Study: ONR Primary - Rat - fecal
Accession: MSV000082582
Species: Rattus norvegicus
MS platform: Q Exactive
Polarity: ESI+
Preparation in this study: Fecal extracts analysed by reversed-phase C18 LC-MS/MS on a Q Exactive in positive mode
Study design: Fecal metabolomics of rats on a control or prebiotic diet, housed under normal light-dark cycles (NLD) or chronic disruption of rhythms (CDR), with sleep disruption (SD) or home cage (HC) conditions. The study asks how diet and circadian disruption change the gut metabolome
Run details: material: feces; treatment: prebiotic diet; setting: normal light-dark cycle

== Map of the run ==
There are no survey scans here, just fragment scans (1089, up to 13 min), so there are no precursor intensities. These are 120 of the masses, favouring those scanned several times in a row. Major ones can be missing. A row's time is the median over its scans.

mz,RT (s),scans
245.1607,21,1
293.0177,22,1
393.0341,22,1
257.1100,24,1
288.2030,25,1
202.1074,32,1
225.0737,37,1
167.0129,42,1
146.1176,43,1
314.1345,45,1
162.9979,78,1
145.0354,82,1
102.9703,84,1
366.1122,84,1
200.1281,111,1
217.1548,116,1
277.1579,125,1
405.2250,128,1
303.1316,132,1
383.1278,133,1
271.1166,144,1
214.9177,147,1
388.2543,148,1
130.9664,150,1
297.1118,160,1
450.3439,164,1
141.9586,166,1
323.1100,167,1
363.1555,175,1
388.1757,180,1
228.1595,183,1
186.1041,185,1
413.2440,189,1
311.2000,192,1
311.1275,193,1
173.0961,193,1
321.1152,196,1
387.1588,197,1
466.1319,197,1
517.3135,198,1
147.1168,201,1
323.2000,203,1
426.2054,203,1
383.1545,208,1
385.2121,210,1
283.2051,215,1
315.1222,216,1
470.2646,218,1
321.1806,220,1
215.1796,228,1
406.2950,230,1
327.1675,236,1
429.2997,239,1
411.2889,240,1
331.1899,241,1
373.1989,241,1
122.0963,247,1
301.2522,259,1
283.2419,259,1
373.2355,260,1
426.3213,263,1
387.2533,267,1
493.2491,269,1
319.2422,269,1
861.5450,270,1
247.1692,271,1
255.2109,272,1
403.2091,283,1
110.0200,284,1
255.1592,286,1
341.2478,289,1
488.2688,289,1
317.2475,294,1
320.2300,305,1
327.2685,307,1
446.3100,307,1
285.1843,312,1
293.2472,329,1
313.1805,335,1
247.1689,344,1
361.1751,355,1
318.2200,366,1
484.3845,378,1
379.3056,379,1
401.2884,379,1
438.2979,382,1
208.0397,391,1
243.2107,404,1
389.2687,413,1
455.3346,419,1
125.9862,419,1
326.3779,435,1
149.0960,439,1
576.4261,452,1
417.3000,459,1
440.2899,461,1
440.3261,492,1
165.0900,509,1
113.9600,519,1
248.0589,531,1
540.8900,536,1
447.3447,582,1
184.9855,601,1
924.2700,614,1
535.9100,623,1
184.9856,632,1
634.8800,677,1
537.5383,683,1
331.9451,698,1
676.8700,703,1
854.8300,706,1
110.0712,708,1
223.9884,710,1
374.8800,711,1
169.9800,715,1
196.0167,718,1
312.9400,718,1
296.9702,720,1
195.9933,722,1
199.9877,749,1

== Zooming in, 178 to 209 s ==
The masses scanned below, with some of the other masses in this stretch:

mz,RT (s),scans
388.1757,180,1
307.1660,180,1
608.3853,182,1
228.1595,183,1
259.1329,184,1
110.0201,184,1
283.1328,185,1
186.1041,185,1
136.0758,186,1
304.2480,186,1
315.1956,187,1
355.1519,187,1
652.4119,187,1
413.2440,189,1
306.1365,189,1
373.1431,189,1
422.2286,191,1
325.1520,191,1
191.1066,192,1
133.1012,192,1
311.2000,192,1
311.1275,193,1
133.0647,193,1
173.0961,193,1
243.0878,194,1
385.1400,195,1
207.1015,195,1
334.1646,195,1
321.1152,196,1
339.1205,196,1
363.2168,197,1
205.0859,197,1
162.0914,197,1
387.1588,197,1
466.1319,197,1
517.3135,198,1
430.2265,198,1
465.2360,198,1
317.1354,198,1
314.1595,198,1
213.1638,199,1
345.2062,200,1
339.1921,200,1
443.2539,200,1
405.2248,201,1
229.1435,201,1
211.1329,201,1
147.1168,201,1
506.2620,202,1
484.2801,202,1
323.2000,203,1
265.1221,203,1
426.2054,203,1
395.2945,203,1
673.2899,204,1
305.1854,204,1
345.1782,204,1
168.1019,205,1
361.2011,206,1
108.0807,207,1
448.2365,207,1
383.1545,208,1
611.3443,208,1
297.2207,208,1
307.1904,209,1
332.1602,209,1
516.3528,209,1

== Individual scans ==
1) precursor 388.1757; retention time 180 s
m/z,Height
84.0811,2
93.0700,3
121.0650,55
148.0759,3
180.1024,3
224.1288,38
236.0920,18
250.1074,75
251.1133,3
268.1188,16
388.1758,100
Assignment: Composition C21H26NO6+; not identified further.
Fragment ions: 93.0700 = C7H9+; 121.0650 = C8H9O+; 180.1024 = C10H14NO2+; 224.1288 = C12H18NO3+; 236.0920 = C12H14NO4+; 250.1074 = C13H16NO4+; 268.1188 = C13H18NO5+; 388.1758 = C21H26NO6+ precursor

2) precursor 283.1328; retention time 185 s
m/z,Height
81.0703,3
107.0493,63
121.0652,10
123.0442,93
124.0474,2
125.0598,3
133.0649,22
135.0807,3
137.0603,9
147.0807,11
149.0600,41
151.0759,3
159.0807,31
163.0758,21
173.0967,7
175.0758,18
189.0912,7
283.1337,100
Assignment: Composition C18H19O3+; not identified further.
Fragment ions: 107.0493 = C7H7O+; 121.0652 = C8H9O+; 123.0442 = C7H7O2+; 133.0649 = C9H9O+; 137.0603 = C8H9O2+; 147.0807 = C10H11O+; 149.0600 = C9H9O2+; 159.0807 = C11H11O+; 163.0758 = C10H11O2+; 173.0967 = C12H13O+; 175.0758 = C11H11O2+; 189.0912 = C12H13O2+; 283.1337 = C18H19O3+ precursor

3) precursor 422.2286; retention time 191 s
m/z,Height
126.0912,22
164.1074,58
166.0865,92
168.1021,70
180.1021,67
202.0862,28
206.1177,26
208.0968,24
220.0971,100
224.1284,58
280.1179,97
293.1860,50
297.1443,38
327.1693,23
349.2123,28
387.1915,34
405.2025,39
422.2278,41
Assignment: Likely formula C21H31N3O6 ([M+H]+, ion C21H32N3O6+).
Fragment ions: 126.0912 = C7H12NO+; 164.1074 = C10H14NO+; 166.0865 = C9H12NO2+; 168.1021 = C9H14NO2+; 180.1021 = C10H14NO2+; 202.0862 = C12H12NO2+; 206.1177 = C12H16NO2+; 208.0968 = C11H14NO3+; 220.0971 = C12H14NO3+; 224.1284 = C12H18NO3+; 280.1179 = C14H18NO5+; 293.1860 = C16H25N2O3+; 297.1443 = C14H21N2O5+; 327.1693 = C16H25NO6+•; 349.2123 = C19H29N2O4+; 387.1915 = C21H27N2O5+; 405.2025 = C21H29N2O6+; 422.2278 = C21H32N3O6+ precursor

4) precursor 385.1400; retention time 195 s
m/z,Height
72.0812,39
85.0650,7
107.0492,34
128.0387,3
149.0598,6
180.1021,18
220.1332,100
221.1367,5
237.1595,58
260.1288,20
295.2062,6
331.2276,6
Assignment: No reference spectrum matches. Ranked ion formulas (unconfirmed): C15H26N2NaO6S+ 0.17. Small ions: 107.0492 C7H7O+, 85.0650 C5H9O+, 72.0812 C4H10N+.

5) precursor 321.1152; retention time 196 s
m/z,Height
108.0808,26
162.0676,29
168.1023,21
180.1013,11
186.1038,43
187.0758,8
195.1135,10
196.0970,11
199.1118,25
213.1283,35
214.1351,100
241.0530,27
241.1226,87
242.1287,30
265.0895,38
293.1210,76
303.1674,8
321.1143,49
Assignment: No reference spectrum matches. Ranked ion formulas (unconfirmed): C17H21O4S+ 0.42. Losses from the precursor: CO to 293.1210. Small ions: 108.0808 C7H10N+.

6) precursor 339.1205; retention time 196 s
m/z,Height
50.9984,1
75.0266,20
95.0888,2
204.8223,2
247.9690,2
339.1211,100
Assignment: Composition C18H20NaO5+; not identified further. This ion alone may not settle the call.

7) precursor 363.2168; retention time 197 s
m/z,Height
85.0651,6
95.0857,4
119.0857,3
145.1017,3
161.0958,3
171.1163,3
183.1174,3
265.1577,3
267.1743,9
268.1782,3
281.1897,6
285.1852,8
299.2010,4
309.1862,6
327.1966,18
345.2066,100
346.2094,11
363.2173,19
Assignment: Likely formula C21H30O5 ([M+H]+, ion C21H31O5+). Likely class: Steroids and steroid derivatives.
Possible structures for C21H30O5 [M+H]+ (probability): Poststerone, CC(=O)C1CCC2(O)C3=CC(=O)C4CC(O)C(O)CC4(C)C3CCC12C: 9%; CC12CCC(=O)C=C1CCC1C2C(=O)CC2(C)C1CCC2(O)C(O)CO: 4%; CC(=O)C1CCC2C3=CC=C4CCC(O)(O)C(O)(O)C4(C)C3CCC12C: 4%; something else: 83%
Fragment ions: 85.0651 = C5H9O+; 267.1743 = C19H23O+; 281.1897 = C20H25O+; 285.1852 = C19H25O2+; 309.1862 = C21H25O2+; 327.1966 = C21H27O3+; 345.2066 = C21H29O4+; 363.2173 = C21H31O5+ precursor

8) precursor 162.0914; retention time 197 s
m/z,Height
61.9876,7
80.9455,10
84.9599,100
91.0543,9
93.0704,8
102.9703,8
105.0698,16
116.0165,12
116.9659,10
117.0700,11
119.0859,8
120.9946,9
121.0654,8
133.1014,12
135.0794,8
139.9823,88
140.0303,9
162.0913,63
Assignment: Composition C10H12NO+; not identified further. This ion alone may not settle the call. Much of the strong signal is not assigned to this ion.

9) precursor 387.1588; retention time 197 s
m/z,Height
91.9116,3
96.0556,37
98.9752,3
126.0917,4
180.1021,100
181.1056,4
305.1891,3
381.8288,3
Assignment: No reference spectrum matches. Ranked ion formulas (unconfirmed): C20H24ClN4O2+ 0.33. Small ions: 96.0556 C4H6N3+.

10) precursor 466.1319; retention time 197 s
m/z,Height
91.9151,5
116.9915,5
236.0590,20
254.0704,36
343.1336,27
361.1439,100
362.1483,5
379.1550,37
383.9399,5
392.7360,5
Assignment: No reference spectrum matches. Ranked ion formulas (unconfirmed): C25H24NO6S+ 0.37.

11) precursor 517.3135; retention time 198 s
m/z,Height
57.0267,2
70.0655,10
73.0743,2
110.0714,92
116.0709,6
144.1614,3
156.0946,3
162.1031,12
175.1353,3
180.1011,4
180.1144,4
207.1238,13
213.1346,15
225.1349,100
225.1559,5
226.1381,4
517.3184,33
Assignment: Tentative composition C28H46NaO7+. A better scan would help confirm this.

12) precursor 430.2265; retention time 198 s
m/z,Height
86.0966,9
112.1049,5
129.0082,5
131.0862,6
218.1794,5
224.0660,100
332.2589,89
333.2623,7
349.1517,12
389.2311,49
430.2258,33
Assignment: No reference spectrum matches. No confident formula. Small ions: 131.0862 C10H11+, 86.0966 C5H12N+.

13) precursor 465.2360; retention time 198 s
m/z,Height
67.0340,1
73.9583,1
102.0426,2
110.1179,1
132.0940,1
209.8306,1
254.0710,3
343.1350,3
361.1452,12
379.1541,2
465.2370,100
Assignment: Likely formula C25H34N2O5 ([M+Na]+, ion C25H34N2NaO5+). This ion alone may not settle the call.
Fragment ions: 132.0940 = C10H12+•; 465.2370 = C25H34N2NaO5+ precursor

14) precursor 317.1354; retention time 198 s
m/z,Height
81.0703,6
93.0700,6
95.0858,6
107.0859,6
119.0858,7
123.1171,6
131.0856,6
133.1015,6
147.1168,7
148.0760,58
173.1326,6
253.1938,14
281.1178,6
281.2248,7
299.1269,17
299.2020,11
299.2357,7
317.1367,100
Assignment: Likely formula C16H22O5 ([M+Na]+, ion C16H22NaO5+).

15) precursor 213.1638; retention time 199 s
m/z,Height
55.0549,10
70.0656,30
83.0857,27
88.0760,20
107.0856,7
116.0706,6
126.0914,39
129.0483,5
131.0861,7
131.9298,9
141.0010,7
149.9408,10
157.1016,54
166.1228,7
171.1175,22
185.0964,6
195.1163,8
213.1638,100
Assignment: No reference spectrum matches. No confident formula. Losses from the precursor: C3H6 to 171.1175, C4H8 to 157.1016. Small ions: 171.1175 C13H15+, 157.1016 C12H13+, 131.0861 C10H11+, 107.0856 C8H11+, 83.0857 C6H11+, 55.0549 C4H7+.

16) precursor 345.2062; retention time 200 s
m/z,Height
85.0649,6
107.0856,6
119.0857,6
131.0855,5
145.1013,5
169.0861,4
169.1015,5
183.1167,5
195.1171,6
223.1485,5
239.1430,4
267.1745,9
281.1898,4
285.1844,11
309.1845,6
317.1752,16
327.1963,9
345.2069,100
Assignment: Elutes with scan 7, and the two masses fit one molecule, C21H30O5, as [M+H]+ there and [M+H-H2O]+ here. So this ion is probably C21H29O4+.
Fragment ions: 85.0649 = C5H9O+; 107.0856 = C8H11+; 119.0857 = C9H11+; 131.0855 = C10H11+; 145.1013 = C11H13+; 169.0861 = C9H13O3+; 169.1015 = C13H13+; 183.1167 = C14H15+; 195.1171 = C15H15+; 223.1485 = C17H19+; 239.1430 = C17H19O+; 267.1745 = C19H23O+; 281.1898 = C20H25O+; 285.1844 = C19H25O2+; 309.1845 = C21H25O2+; 317.1752 = C19H25O4+; 327.1963 = C21H27O3+; 345.2069 = C21H29O4+ precursor

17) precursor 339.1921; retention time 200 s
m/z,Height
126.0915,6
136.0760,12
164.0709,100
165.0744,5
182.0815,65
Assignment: Tentative composition C20H28NaO3+. This ion alone may not settle the call. Much of the strong signal is not assigned to this ion.

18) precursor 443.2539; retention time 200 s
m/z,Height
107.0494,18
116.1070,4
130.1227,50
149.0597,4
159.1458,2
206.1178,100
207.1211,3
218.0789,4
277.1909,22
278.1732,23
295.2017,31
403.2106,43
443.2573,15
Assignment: Appears at about the same time as scan 13, and together they fit one molecule, C25H34N2O5, as [M+Na]+ there and [M+H]+ here. So this ion is probably C25H35N2O5+.
Possible structures for C25H34N2O5 [M+H]+ (probability): O=C(CCc1ccc(O)cc1)NCCCN(CCCCO)C(=O)CCc1ccc(O)cc1 (in silico): 18%; something else: 82%
Fragment ions: 107.0494 = C7H7O+; 116.1070 = C6H14NO+; 130.1227 = C7H16NO+; 149.0597 = C9H9O2+; 206.1178 = C12H16NO2+; 277.1909 = C16H25N2O2+; 295.2017 = C16H27N2O3+; 443.2573 = C25H35N2O5+ precursor

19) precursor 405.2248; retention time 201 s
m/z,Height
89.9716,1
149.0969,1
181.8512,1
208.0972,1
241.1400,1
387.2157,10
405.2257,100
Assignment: Tentative composition C21H34NaO6+.
Possible structures for C21H34O6 [M+Na]+ (probability): Stemphyloxin I, CCC(CO)C1C(C)(O)C(=O)C2CC(C)(O)CC(C)C2C1(C)C(=O)C=CO: 22%; something else: 78%
Fragment ions: 149.0969 = C10H13O+; 387.2157 = C21H32NaO5+; 405.2257 = C21H34NaO6+ precursor

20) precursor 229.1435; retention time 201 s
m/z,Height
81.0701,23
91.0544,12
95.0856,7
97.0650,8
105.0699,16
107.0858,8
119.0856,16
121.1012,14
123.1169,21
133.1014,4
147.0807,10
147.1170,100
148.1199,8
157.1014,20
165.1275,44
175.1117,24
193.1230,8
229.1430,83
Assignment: Level 3: C12H20O4 | [M+H]+ | FA 12:2;O2 or isomer.
Fragment ions: 81.0701 = C6H9+; 91.0544 = C7H7+; 95.0856 = C7H11+; 97.0650 = C6H9O+; 105.0699 = C8H9+; 107.0858 = C8H11+; 119.0856 = C9H11+; 121.1012 = C9H13+; 123.1169 = C9H15+; 133.1014 = C10H13+; 147.1170 = C11H15+; 157.1014 = C12H13+; 165.1275 = C11H17O+; 175.1117 = C12H15O+; 193.1230 = C12H17O2+; 229.1430 = C12H21O4+ precursor

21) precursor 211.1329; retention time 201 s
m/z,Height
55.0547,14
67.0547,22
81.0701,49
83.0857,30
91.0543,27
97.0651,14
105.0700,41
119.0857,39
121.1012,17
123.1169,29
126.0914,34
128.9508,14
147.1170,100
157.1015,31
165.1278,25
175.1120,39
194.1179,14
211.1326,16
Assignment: Elutes with scan 20, and together they fit one molecule, C12H20O4, as [M+H]+ there and [M+H-H2O]+ here. That would make the ion C12H19O3+.
Fragment ions: 55.0547 = C4H7+; 67.0547 = C5H7+; 81.0701 = C6H9+; 83.0857 = C6H11+; 91.0543 = C7H7+; 97.0651 = C6H9O+; 105.0700 = C8H9+; 119.0857 = C9H11+; 121.1012 = C9H13+; 123.1169 = C9H15+; 147.1170 = C11H15+; 157.1015 = C12H13+; 165.1278 = C11H17O+; 175.1120 = C12H15O+; 211.1326 = C12H19O3+ precursor

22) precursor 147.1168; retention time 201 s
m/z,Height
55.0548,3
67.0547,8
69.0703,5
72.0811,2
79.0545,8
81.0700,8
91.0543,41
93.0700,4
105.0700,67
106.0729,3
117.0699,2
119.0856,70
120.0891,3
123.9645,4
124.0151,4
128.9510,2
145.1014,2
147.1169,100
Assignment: Composition C11H15+; not identified further. Possibly formed in the source.
Fragment ions: 55.0548 = C4H7+; 67.0547 = C5H7+; 69.0703 = C5H9+; 79.0545 = C6H7+; 81.0700 = C6H9+; 91.0543 = C7H7+; 93.0700 = C7H9+; 105.0700 = C8H9+; 119.0856 = C9H11+; 147.1169 = C11H15+ precursor

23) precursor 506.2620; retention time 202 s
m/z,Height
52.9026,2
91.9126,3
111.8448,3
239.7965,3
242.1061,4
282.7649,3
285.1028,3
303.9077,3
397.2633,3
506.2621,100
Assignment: Composition C27H37N3NaO5+; not identified further. This ion alone may not settle the call.

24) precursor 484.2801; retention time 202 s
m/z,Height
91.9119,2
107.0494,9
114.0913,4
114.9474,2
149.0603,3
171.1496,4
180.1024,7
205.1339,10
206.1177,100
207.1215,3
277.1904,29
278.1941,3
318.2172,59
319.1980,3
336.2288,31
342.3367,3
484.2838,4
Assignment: [M+H]+ of C27H37N3O5; best candidate, uncertain: CC(=O)NCCCCN(CCCNC(=O)CCc1ccc(O)cc1)C(=O)CCc1ccc(O)cc1. Likely class: Phenols.
Possible structures for C27H37N3O5 [M+H]+ (probability): CC(=O)NCCCCN(CCCNC(=O)CCc1ccc(O)cc1)C(=O)CCc1ccc(O)cc1: 66%; something else: 34%
Fragment ions: 107.0494 = C7H7O+; 114.0913 = C6H12NO+; 180.1024 = C10H14NO2+; 205.1339 = C12H17N2O+; 206.1177 = C12H16NO2+; 277.1904 = C16H25N2O2+; 318.2172 = C18H28N3O2+; 336.2288 = C18H30N3O3+; 484.2838 = C27H38N3O5+ precursor

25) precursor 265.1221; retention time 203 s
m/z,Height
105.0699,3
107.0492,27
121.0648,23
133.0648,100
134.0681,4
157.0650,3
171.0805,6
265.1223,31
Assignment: Composition C18H17O2+; not identified further.
Fragment ions: 107.0492 = C7H7O+; 121.0648 = C8H9O+; 133.0648 = C9H9O+; 171.0805 = C12H11O+; 265.1223 = C18H17O2+ precursor

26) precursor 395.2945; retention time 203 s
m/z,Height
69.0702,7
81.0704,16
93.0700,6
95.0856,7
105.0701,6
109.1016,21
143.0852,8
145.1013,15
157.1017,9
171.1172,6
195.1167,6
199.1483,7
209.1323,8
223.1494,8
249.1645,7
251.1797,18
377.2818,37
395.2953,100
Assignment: Composition C27H39O2+; not identified further. Likely class: Steroids and steroid derivatives.
Fragment ions: 69.0702 = C5H9+; 81.0704 = C6H9+; 93.0700 = C7H9+; 95.0856 = C7H11+; 105.0701 = C8H9+; 109.1016 = C8H13+; 143.0852 = C11H11+; 145.1013 = C11H13+; 157.1017 = C12H13+; 171.1172 = C13H15+; 195.1167 = C15H15+; 199.1483 = C15H19+; 209.1323 = C16H17+; 223.1494 = C17H19+; 249.1645 = C19H21+; 251.1797 = C19H23+; 395.2953 = C27H39O2+ precursor

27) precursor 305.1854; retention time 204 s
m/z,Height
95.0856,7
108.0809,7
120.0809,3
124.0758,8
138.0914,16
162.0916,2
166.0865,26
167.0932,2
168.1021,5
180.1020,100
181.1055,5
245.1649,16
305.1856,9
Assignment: Composition C17H25N2O3+; not identified further.
Fragment ions: 95.0856 = C7H11+; 108.0809 = C7H10N+; 124.0758 = C7H10NO+; 138.0914 = C8H12NO+; 166.0865 = C9H12NO2+; 168.1021 = C9H14NO2+; 180.1020 = C10H14NO2+; 245.1649 = C15H21N2O+; 305.1856 = C17H25N2O3+ precursor

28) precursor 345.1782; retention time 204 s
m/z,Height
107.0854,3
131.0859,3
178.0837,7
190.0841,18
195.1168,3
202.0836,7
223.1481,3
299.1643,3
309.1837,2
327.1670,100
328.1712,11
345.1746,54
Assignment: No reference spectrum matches. Ranked ion formulas (unconfirmed): C20H23F2N2O+ 0.80; C17H26N2NaO4+ 0.19. If right, neutral C20H22F2N2O, [M+H]+. Losses from the precursor: H2O to 327.1670.

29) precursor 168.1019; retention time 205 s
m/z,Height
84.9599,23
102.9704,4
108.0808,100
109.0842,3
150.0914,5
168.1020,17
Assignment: Likely formula C9H13NO2 ([M+H]+, ion C9H14NO2+).
Fragment ions: 108.0808 = C7H10N+; 150.0914 = C9H12NO+; 168.1020 = C9H14NO2+ precursor

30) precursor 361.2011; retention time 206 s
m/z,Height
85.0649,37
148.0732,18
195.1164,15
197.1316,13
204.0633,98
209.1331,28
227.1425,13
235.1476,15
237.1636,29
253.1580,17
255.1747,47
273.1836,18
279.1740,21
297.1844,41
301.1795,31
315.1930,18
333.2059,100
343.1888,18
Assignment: Likely formula C21H28O5 ([M+H]+, ion C21H29O5+).
Fragment ions: 85.0649 = C5H9O+; 195.1164 = C15H15+; 209.1331 = C16H17+; 227.1425 = C16H19O+; 235.1476 = C18H19+; 237.1636 = C18H21+; 253.1580 = C18H21O+; 255.1747 = C18H23O+; 279.1740 = C20H23O+; 297.1844 = C20H25O2+; 301.1795 = C19H25O3+; 333.2059 = C20H29O4+

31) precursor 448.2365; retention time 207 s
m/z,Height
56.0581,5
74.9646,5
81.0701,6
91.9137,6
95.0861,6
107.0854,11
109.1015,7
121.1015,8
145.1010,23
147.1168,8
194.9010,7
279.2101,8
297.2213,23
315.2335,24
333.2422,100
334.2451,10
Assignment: Likely formula C21H34O7S ([M+NH4]+, ion C21H38NO7S+). Much of the strong signal is not assigned to this ion.

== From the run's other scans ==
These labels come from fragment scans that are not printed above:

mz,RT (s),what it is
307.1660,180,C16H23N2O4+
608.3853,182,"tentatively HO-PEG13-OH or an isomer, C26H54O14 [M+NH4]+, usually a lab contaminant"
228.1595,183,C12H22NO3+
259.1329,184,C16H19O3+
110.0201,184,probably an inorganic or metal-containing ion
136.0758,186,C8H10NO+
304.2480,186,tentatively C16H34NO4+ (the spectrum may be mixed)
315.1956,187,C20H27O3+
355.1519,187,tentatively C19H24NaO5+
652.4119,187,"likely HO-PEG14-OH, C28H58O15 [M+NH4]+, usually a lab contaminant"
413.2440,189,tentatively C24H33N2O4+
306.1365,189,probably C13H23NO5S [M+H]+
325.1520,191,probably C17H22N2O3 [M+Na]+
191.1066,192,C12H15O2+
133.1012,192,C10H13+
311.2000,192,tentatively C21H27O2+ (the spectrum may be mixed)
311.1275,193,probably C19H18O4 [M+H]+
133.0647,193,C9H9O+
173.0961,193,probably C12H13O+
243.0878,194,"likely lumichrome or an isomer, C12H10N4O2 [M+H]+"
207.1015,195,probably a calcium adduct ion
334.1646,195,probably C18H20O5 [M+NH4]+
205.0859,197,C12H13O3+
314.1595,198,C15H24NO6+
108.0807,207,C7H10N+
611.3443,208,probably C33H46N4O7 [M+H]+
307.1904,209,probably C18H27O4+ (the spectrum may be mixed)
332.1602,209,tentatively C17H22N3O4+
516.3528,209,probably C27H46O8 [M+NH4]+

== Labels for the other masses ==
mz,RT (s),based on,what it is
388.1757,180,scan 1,C21H26NO6+
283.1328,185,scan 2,C18H19O3+
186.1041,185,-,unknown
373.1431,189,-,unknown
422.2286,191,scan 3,probably C21H31N3O6 [M+H]+
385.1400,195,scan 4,unknown
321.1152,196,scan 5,unknown
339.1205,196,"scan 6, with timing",probably [M+Na]+ of the molecule that gives 334.1646 (C18H20O5)
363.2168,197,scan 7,probably C21H30O5 [M+H]+
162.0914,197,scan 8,probably C10H12NO+ (the spectrum may be mixed)
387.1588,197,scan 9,unknown
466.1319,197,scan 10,unknown
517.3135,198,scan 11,tentatively C28H46NaO7+
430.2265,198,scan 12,unknown
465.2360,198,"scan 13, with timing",probably [M+Na]+ of the molecule that gives 443.2539 (C25H34N2O5)
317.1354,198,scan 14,probably C16H22O5 [M+Na]+
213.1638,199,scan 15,unknown
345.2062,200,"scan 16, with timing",probably [M+H-H2O]+ of the molecule that gives 363.2168 (C21H30O5)
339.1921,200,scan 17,tentatively C20H28NaO3+ (the spectrum may be mixed)
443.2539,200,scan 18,probably C25H34N2O5 [M+H]+
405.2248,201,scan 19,tentatively C21H34NaO6+
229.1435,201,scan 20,"tentatively FA 12:2;O2 or an isomer, C12H20O4 [M+H]+"
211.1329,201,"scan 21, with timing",probably [M+H-H2O]+ of the molecule that gives 229.1435 (tentatively FA 12:2;O2 or an isomer)
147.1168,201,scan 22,C11H15+
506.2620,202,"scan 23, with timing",probably [M+Na]+ of the molecule that gives 484.2801 (C27H37N3O5)
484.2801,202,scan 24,"tentatively CC(=O)NCCCCN(CCCNC(=O)CCc1ccc(O)cc1)C(=O)CCc1ccc(O)cc1, C27H37N3O5 [M+H]+"
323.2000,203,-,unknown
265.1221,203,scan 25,C18H17O2+
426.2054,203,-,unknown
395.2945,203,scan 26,C27H39O2+
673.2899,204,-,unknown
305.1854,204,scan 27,C17H25N2O3+
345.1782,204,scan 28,unknown
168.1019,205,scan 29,probably C9H13NO2 [M+H]+
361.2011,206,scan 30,probably C21H28O5 [M+H]+
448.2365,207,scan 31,probably C21H34O7S [M+NH4]+ (the spectrum may be mixed)
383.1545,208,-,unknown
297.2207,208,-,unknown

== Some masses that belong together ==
- At 195 s, 2 masses probably come from one molecule, C18H20O5: 334.1646 [M+NH4]+ and 339.1205 [M+Na]+.
- At 197 s, 2 masses probably come from one molecule, C21H30O5: 363.2168 [M+H]+ and 345.2062 [M+H-H2O]+.
- At 200 s, 2 masses probably come from one molecule, C25H34N2O5: 443.2539 [M+H]+ and 465.2360 [M+Na]+.
- At 201 s, 2 masses probably come from one molecule, tentatively FA 12:2;O2 or an isomer (C12H20O4): 229.1435 [M+H]+ and 211.1329 [M+H-H2O]+.
- At 202 s, 2 masses probably come from one molecule, tentatively CC(=O)NCCCCN(CCCNC(=O)CCc1ccc(O)cc1)C(=O)CCc1ccc(O)cc1 (C27H37N3O5): 484.2801 [M+H]+ and 506.2620 [M+Na]+.